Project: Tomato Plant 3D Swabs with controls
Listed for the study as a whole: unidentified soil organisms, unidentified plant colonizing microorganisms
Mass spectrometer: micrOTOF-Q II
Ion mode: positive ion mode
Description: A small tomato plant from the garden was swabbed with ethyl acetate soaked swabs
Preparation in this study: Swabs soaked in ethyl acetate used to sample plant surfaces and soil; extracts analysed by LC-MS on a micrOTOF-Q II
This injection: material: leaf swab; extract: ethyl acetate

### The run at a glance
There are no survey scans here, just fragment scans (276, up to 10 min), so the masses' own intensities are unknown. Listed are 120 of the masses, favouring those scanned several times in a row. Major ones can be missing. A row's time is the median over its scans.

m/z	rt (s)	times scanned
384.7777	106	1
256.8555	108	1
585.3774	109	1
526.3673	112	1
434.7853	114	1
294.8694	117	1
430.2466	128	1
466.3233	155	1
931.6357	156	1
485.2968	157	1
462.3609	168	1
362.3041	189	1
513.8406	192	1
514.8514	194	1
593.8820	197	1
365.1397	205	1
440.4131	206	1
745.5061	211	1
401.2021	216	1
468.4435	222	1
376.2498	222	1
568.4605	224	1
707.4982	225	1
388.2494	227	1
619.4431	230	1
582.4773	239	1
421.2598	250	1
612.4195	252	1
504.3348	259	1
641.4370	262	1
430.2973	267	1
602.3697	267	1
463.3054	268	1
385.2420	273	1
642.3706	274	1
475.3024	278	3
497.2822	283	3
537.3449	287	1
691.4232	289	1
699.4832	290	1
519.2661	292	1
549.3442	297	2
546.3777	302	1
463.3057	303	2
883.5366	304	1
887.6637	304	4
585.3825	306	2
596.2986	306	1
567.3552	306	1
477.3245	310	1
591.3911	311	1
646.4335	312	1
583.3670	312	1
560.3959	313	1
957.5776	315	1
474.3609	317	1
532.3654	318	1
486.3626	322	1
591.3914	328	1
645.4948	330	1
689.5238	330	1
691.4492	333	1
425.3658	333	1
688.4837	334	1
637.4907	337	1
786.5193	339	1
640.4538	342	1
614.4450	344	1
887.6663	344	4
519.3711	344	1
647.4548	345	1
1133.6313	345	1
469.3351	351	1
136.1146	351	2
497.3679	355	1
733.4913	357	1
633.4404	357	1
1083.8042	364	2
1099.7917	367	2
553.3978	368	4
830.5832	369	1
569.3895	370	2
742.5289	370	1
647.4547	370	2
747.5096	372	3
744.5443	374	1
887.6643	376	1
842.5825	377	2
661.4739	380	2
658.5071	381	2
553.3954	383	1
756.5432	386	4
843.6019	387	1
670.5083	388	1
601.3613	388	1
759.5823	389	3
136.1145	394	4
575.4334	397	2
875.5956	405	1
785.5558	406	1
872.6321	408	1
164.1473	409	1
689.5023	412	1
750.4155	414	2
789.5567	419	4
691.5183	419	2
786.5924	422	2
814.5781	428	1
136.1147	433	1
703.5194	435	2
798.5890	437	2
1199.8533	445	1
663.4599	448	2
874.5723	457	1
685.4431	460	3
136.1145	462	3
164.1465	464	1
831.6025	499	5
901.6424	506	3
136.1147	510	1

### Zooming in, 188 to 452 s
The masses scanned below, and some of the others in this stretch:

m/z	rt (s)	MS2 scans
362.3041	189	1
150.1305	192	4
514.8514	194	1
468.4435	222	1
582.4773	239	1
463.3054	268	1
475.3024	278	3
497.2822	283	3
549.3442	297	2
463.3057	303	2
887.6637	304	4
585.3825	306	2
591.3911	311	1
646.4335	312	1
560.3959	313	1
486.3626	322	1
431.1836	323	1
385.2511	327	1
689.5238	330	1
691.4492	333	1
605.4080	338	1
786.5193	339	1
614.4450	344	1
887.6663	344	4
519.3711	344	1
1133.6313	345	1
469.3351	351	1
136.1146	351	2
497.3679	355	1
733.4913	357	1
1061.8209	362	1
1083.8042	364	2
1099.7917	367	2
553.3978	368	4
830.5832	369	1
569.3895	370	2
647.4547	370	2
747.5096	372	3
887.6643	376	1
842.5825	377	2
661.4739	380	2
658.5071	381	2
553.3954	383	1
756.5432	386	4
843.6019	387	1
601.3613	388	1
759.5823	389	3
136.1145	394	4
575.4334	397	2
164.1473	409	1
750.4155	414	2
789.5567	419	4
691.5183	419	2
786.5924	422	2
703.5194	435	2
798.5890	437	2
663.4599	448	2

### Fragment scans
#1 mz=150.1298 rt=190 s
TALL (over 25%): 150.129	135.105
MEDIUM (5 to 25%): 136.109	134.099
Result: Best ion formula, uncertain: C10H16N+. This scan alone may not settle the call. (p = 0.70).
Annotated peaks: 150.129 precursor; 134.099 C9H12N+ (loss of CH4)

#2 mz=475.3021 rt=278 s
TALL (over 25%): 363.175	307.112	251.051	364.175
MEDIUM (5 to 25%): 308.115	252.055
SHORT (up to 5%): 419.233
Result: Best ion formula, uncertain: C28H44O4P+. This scan alone may not settle the call. (p = 0.64).
Candidates for C28H43O4P [M+H]+, with the chance of each: bis(2,4-ditert-butylphenyl) hydrogen phosphate, CC(C)(C)c1ccc(OP(=O)(O)Oc2ccc(C(C)(C)C)cc2C(C)(C)C)c(C(C)(C)C)c1 (36%); something else (64%)
Annotated peaks: 419.233 C24H36O4P+ (loss of C4H8); 363.175 C20H28O4P+; 307.112 C16H20O4P+

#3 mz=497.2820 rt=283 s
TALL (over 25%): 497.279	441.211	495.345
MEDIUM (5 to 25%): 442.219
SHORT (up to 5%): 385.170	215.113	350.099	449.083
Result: Ion formula C28H43NaO4P+; adduct and structure open. Another ion of the same compound would help confirm this.

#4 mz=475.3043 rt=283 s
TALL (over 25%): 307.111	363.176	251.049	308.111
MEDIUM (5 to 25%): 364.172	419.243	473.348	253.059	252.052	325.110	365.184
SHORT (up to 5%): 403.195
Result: Ion C28H44O4P+, likely [M+H]+ of C28H43O4P; structure open. This scan alone may not settle the call. (p = 0.86).
Candidates for C28H43O4P [M+H]+, with the chance of each: bis(2,4-ditert-butylphenyl) hydrogen phosphate, CC(C)(C)c1ccc(OP(=O)(O)Oc2ccc(C(C)(C)C)cc2C(C)(C)C)c(C(C)(C)C)c1 (47%); something else (53%)
Annotated peaks: 363.176 C20H28O4P+; 307.111 C16H20O4P+

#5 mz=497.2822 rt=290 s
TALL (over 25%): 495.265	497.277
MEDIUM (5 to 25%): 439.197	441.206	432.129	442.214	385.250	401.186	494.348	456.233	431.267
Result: Ion formula C28H43NaO4P+; adduct and structure open. Another ion of the same compound would help confirm this.

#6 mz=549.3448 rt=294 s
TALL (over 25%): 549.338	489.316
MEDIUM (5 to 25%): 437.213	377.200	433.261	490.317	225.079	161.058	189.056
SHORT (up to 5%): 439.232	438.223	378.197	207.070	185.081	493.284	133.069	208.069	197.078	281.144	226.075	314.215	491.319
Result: Ion C29H50NaO8+, likely [M+Na]+ of C29H50O8; structure open. (p = 0.87). Likely class: Carboxylic acids and derivatives. This scan alone may not settle the call.
Annotated peaks: 549.338 precursor; 493.284 C25H42NaO8+ (loss of C4H8); 489.316 C27H46NaO6+ (loss of C2H4O2); 437.213 C21H34NaO8+; 433.261 C23H38NaO6+; 225.079 C11H13O5+; 197.078 C8H14NaO4+; 189.056 C11H9O3+; 161.058 C8H10NaO2+

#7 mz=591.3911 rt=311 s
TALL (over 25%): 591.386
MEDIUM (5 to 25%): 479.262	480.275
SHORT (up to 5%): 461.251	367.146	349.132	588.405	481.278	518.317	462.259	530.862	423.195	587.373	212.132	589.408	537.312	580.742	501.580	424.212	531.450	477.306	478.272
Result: Best ion formula, uncertain: C34H55O8+. (p = 0.58).
Candidates for C34H54O8 [M+H]+, with the chance of each: CCCCOC(=O)c1cc(C(=O)OCC(CC)CCCC)c(C(=O)OCC(CC)CCCC)cc1C(=O)OCCCC (7%); 2,3,5-tris(2-ethylhexoxycarbonyl)benzoic acid, CCCCC(CC)COC(=O)c1cc(C(=O)O)c(C(=O)OCC(CC)CCCC)c(C(=O)OCC(CC)CCCC)c1 (6%); something else (87%)
Annotated peaks: 591.386 precursor; 479.262 C26H39O8+; 477.306 C31H41O4+; 461.251 C26H37O7+; 349.132 C18H21O7+

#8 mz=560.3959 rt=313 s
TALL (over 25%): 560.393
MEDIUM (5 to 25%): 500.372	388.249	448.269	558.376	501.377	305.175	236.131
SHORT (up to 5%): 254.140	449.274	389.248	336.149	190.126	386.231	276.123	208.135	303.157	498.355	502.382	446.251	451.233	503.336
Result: Ion C31H55NNaO6+, likely [M+Na]+ of C31H55NO6; structure open. (p = 0.83).
Annotated peaks: 560.393 precursor; 503.336 C28H48NaO6+ (loss of C3H7N); 500.372 C29H51NNaO4+ (loss of C2H4O2); 448.269 C23H39NNaO6+; 446.251 C23H37NNaO6+; 388.249 C21H35NNaO4+; 386.231 C21H33NNaO4+; 236.131 C13H18NO3+; 208.135 C12H18NO2+

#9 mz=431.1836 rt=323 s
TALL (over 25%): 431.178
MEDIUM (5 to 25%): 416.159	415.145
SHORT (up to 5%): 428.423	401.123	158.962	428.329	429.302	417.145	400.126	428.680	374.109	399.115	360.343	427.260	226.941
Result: [M+H]+ of C26H26N2O2S; best candidate, uncertain: CC(C)(C)c1ccc2oc(-c3ccc(-c4nc5cc(C(C)(C)C)ccc5o4)s3)nc2c1. This scan alone may not settle the call. (p = 0.52).
Candidates for C26H26N2O2S [M+H]+, with the chance of each: CC(C)(C)c1ccc2oc(-c3ccc(-c4nc5cc(C(C)(C)C)ccc5o4)s3)nc2c1 (52%); CC1(C)CCN2CCC(C)(C)c3c2c1cc1cc(-c2nc4ccccc4s2)c(=O)oc31 (4%); something else (44%)
Annotated peaks: 431.178 precursor; 415.145 C25H23N2O2S+ (loss of CH4)

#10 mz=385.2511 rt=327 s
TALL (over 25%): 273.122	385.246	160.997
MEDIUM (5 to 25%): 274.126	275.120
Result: Ion C19H37N4S2+, likely [M+H]+ of C19H36N4S2; structure open. (p = 0.71).
Candidates for C19H36N4S2 [M+H]+, with the chance of each: 6-(dioctylamino)-1H-1,3,5-triazine-2,4-dithione, CCCCCCCCN(CCCCCCCC)c1nc(=S)[nH]c(=S)[nH]1 (10%); 6-[bis(2-ethylhexyl)amino]-1H-1,3,5-triazine-2,4-dithione, CCCCC(CC)CN(CC(CC)CCCC)c1nc(=S)[nH]c(=S)[nH]1 (6%); something else (84%)
Annotated peaks: 385.246 precursor; 273.122 C11H21N4S2+

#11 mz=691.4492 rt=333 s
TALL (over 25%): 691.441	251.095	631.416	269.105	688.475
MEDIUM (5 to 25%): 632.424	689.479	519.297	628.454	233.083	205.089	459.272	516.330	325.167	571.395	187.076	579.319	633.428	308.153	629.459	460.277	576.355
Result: Best ion formula, uncertain: C37H64NaO10+. (p = 0.58).
Annotated peaks: 691.441 precursor; 631.416 C35H60NaO8+ (loss of C2H4O2); 579.319 C29H48NaO10+; 571.395 C33H56NaO6+; 519.297 C27H44NaO8+; 459.272 C25H40NaO6+; 269.105 C13H17O6+; 251.095 C13H15O5+; 233.083 C13H13O4+; 205.089 C12H13O3+

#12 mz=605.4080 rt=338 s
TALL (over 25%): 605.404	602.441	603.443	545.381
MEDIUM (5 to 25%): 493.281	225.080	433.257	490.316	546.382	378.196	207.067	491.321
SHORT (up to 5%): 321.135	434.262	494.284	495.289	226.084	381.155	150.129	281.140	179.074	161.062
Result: Best ion formula, uncertain: C33H58NaO8+.

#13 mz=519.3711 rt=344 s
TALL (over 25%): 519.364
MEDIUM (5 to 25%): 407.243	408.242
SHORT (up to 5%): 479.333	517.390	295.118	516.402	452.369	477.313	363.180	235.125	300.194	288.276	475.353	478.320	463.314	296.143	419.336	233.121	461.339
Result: Ion C29H52NaO6+, likely [M+Na]+ of C29H52O6; structure open. This scan alone may not settle the call. (p = 0.73).
Annotated peaks: 519.364 precursor; 479.333 C26H48NaO6+ (loss of C3H4); 419.336 C23H47O6+; 407.243 C21H36NaO6+; 363.180 C18H28NaO6+; 295.118 C13H20NaO6+; 233.121 C14H17O3+

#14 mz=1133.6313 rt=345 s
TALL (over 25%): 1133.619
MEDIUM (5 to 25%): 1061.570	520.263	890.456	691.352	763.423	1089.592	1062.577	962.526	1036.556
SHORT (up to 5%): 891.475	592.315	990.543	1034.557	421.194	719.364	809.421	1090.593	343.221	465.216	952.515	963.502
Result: Best ion formula, uncertain: C54H90N6NaO18+. (p = 0.33).
Annotated peaks: 1133.619 precursor; 1090.593 C52H85N5NaO18+ (loss of C2H5N)

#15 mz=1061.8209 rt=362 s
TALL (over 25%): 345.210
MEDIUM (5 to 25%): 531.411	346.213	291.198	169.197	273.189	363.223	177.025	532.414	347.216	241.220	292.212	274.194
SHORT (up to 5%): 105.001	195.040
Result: Best ion formula, uncertain: C60H117O10S2+. Another ion of the same compound would help confirm this. (p = 0.60).
Annotated peaks: 241.220 C15H29O2+; 169.197 C12H25+; 105.001 C3H5O2S+

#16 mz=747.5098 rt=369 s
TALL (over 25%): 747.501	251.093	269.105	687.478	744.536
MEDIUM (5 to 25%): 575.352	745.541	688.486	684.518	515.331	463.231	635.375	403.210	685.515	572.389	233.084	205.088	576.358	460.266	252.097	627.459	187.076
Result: Best ion formula, uncertain: C41H72NaO10+. (p = 0.63).
Annotated peaks: 747.501 precursor; 687.478 C39H68NaO8+ (loss of C2H4O2); 635.375 C33H56NaO10+; 575.352 C31H52NaO8+; 463.231 C23H36NaO8+; 269.105 C13H17O6+; 233.084 C13H13O4+; 205.088 C12H13O3+

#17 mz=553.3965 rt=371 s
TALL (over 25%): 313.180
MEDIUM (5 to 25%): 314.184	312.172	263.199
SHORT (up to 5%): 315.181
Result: Ion C30H58NaO5S+, likely [M+Na]+ of C30H58O5S; structure open. (p = 0.71).
Candidates for C30H58O5S [M+Na]+, with the chance of each: Didodecyl 3,3'-sulphinylbispropionate, CCCCCCCCCCCCOC(=O)CC[S+]([O-])CCC(=O)OCCCCCCCCCCCC (37%); something else (63%)
Annotated peaks: 313.180 C15H30NaO3S+

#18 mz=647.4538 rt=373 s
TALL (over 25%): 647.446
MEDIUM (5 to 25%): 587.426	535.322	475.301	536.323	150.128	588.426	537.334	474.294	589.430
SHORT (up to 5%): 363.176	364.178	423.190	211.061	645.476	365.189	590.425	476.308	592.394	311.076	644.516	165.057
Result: Best ion formula, uncertain: C36H64NaO8+. (p = 0.51).
Annotated peaks: 647.446 precursor; 587.426 C34H60NaO6+ (loss of C2H4O2); 535.322 C28H48NaO8+; 475.301 C26H44NaO6+; 363.176 C18H28NaO6+; 165.057 C9H9O3+

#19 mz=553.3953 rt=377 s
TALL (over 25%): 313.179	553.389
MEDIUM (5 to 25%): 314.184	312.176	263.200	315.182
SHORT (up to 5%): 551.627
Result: Ion C30H58NaO5S+, likely [M+Na]+ of C30H58O5S; structure open. (p = 0.70).
Candidates for C30H58O5S [M+Na]+, with the chance of each: Didodecyl 3,3'-sulphinylbispropionate, CCCCCCCCCCCCOC(=O)CC[S+]([O-])CCC(=O)OCCCCCCCCCCCC (37%); something else (63%)
Annotated peaks: 553.389 precursor; 313.179 C15H30NaO3S+

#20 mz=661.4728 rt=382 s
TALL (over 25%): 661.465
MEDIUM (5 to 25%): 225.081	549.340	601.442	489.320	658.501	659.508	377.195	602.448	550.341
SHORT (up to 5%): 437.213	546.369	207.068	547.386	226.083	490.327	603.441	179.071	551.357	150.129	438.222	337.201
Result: Ion C37H66NaO8+, likely [M+Na]+ of C37H66O8; structure open. This scan alone may not settle the call. (p = 0.76).
Annotated peaks: 661.465 precursor; 601.442 C35H62NaO6+ (loss of C2H4O2); 549.340 C29H50NaO8+; 489.320 C27H46NaO6+; 437.213 C21H34NaO8+; 377.195 C19H30NaO6+; 207.068 C11H11O4+; 179.071 C10H11O3+

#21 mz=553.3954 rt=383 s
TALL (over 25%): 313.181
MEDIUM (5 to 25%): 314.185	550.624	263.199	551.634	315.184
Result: Best ion formula, uncertain: C30H58NaO5S+. This scan alone may not settle the call. (p = 0.68).
Candidates for C30H58O5S [M+Na]+, with the chance of each: Didodecyl 3,3'-sulphinylbispropionate, CCCCCCCCCCCCOC(=O)CC[S+]([O-])CCC(=O)OCCCCCCCCCCCC (24%); something else (76%)
Annotated peaks: 263.199 C15H28NaO2+

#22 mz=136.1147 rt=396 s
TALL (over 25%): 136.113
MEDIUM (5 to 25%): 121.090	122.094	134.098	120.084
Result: Ion formula C9H14N+; adduct and structure open.

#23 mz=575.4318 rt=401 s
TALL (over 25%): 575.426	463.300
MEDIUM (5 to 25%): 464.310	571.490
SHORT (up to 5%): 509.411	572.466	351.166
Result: Best ion formula, uncertain: C33H60NaO6+. This scan alone may not settle the call.

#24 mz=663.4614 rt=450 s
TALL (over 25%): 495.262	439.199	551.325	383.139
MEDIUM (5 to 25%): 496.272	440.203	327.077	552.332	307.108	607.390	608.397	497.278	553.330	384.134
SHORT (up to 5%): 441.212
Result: Ion formula C42H64O4P+; adduct and structure open. This scan alone may not settle the call.

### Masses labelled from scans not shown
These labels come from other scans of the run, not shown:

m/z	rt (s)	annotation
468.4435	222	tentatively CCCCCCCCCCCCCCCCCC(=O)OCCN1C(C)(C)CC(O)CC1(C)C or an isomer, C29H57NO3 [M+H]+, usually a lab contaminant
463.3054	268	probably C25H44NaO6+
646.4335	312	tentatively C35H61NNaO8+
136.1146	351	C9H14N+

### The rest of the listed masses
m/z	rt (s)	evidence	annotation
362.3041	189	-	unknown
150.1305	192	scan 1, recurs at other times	tentatively C10H16N+ (perhaps background, or a peak's tail)
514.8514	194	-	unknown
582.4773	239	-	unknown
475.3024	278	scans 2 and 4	probably C28H43O4P [M+H]+
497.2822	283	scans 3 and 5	probably C28H43NaO4P+
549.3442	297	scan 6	probably C29H50O8 [M+Na]+
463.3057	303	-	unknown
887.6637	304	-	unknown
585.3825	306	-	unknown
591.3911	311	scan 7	tentatively C34H55O8+
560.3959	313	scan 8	probably C31H55NO6 [M+Na]+
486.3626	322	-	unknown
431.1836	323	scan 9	tentatively CC(C)(C)c1ccc2oc(-c3ccc(-c4nc5cc(C(C)(C)C)ccc5o4)s3)nc2c1, C26H26N2O2S [M+H]+, usually a lab contaminant
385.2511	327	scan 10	probably C19H36N4S2 [M+H]+
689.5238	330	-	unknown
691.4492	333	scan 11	tentatively C37H64NaO10+
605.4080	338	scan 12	tentatively C33H58NaO8+
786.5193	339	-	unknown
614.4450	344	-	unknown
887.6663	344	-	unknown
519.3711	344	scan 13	probably C29H52O6 [M+Na]+
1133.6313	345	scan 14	tentatively C54H90N6NaO18+
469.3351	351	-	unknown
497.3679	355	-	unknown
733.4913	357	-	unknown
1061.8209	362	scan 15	tentatively C60H117O10S2+
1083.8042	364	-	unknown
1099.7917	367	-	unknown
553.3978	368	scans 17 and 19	probably C30H58O5S [M+Na]+
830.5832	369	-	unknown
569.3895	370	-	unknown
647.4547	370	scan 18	tentatively C36H64NaO8+
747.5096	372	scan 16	tentatively C41H72NaO10+
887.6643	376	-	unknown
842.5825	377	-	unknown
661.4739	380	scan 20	probably C37H66O8 [M+Na]+
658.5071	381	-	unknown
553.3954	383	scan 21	tentatively C30H58NaO5S+
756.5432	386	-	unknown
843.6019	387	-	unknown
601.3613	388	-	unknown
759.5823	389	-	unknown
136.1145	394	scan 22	probably C9H14N+
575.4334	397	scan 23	tentatively C33H60NaO6+
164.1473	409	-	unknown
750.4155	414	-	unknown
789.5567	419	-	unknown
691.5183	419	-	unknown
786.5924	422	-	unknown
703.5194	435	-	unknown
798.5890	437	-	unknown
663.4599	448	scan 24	probably C42H64O4P+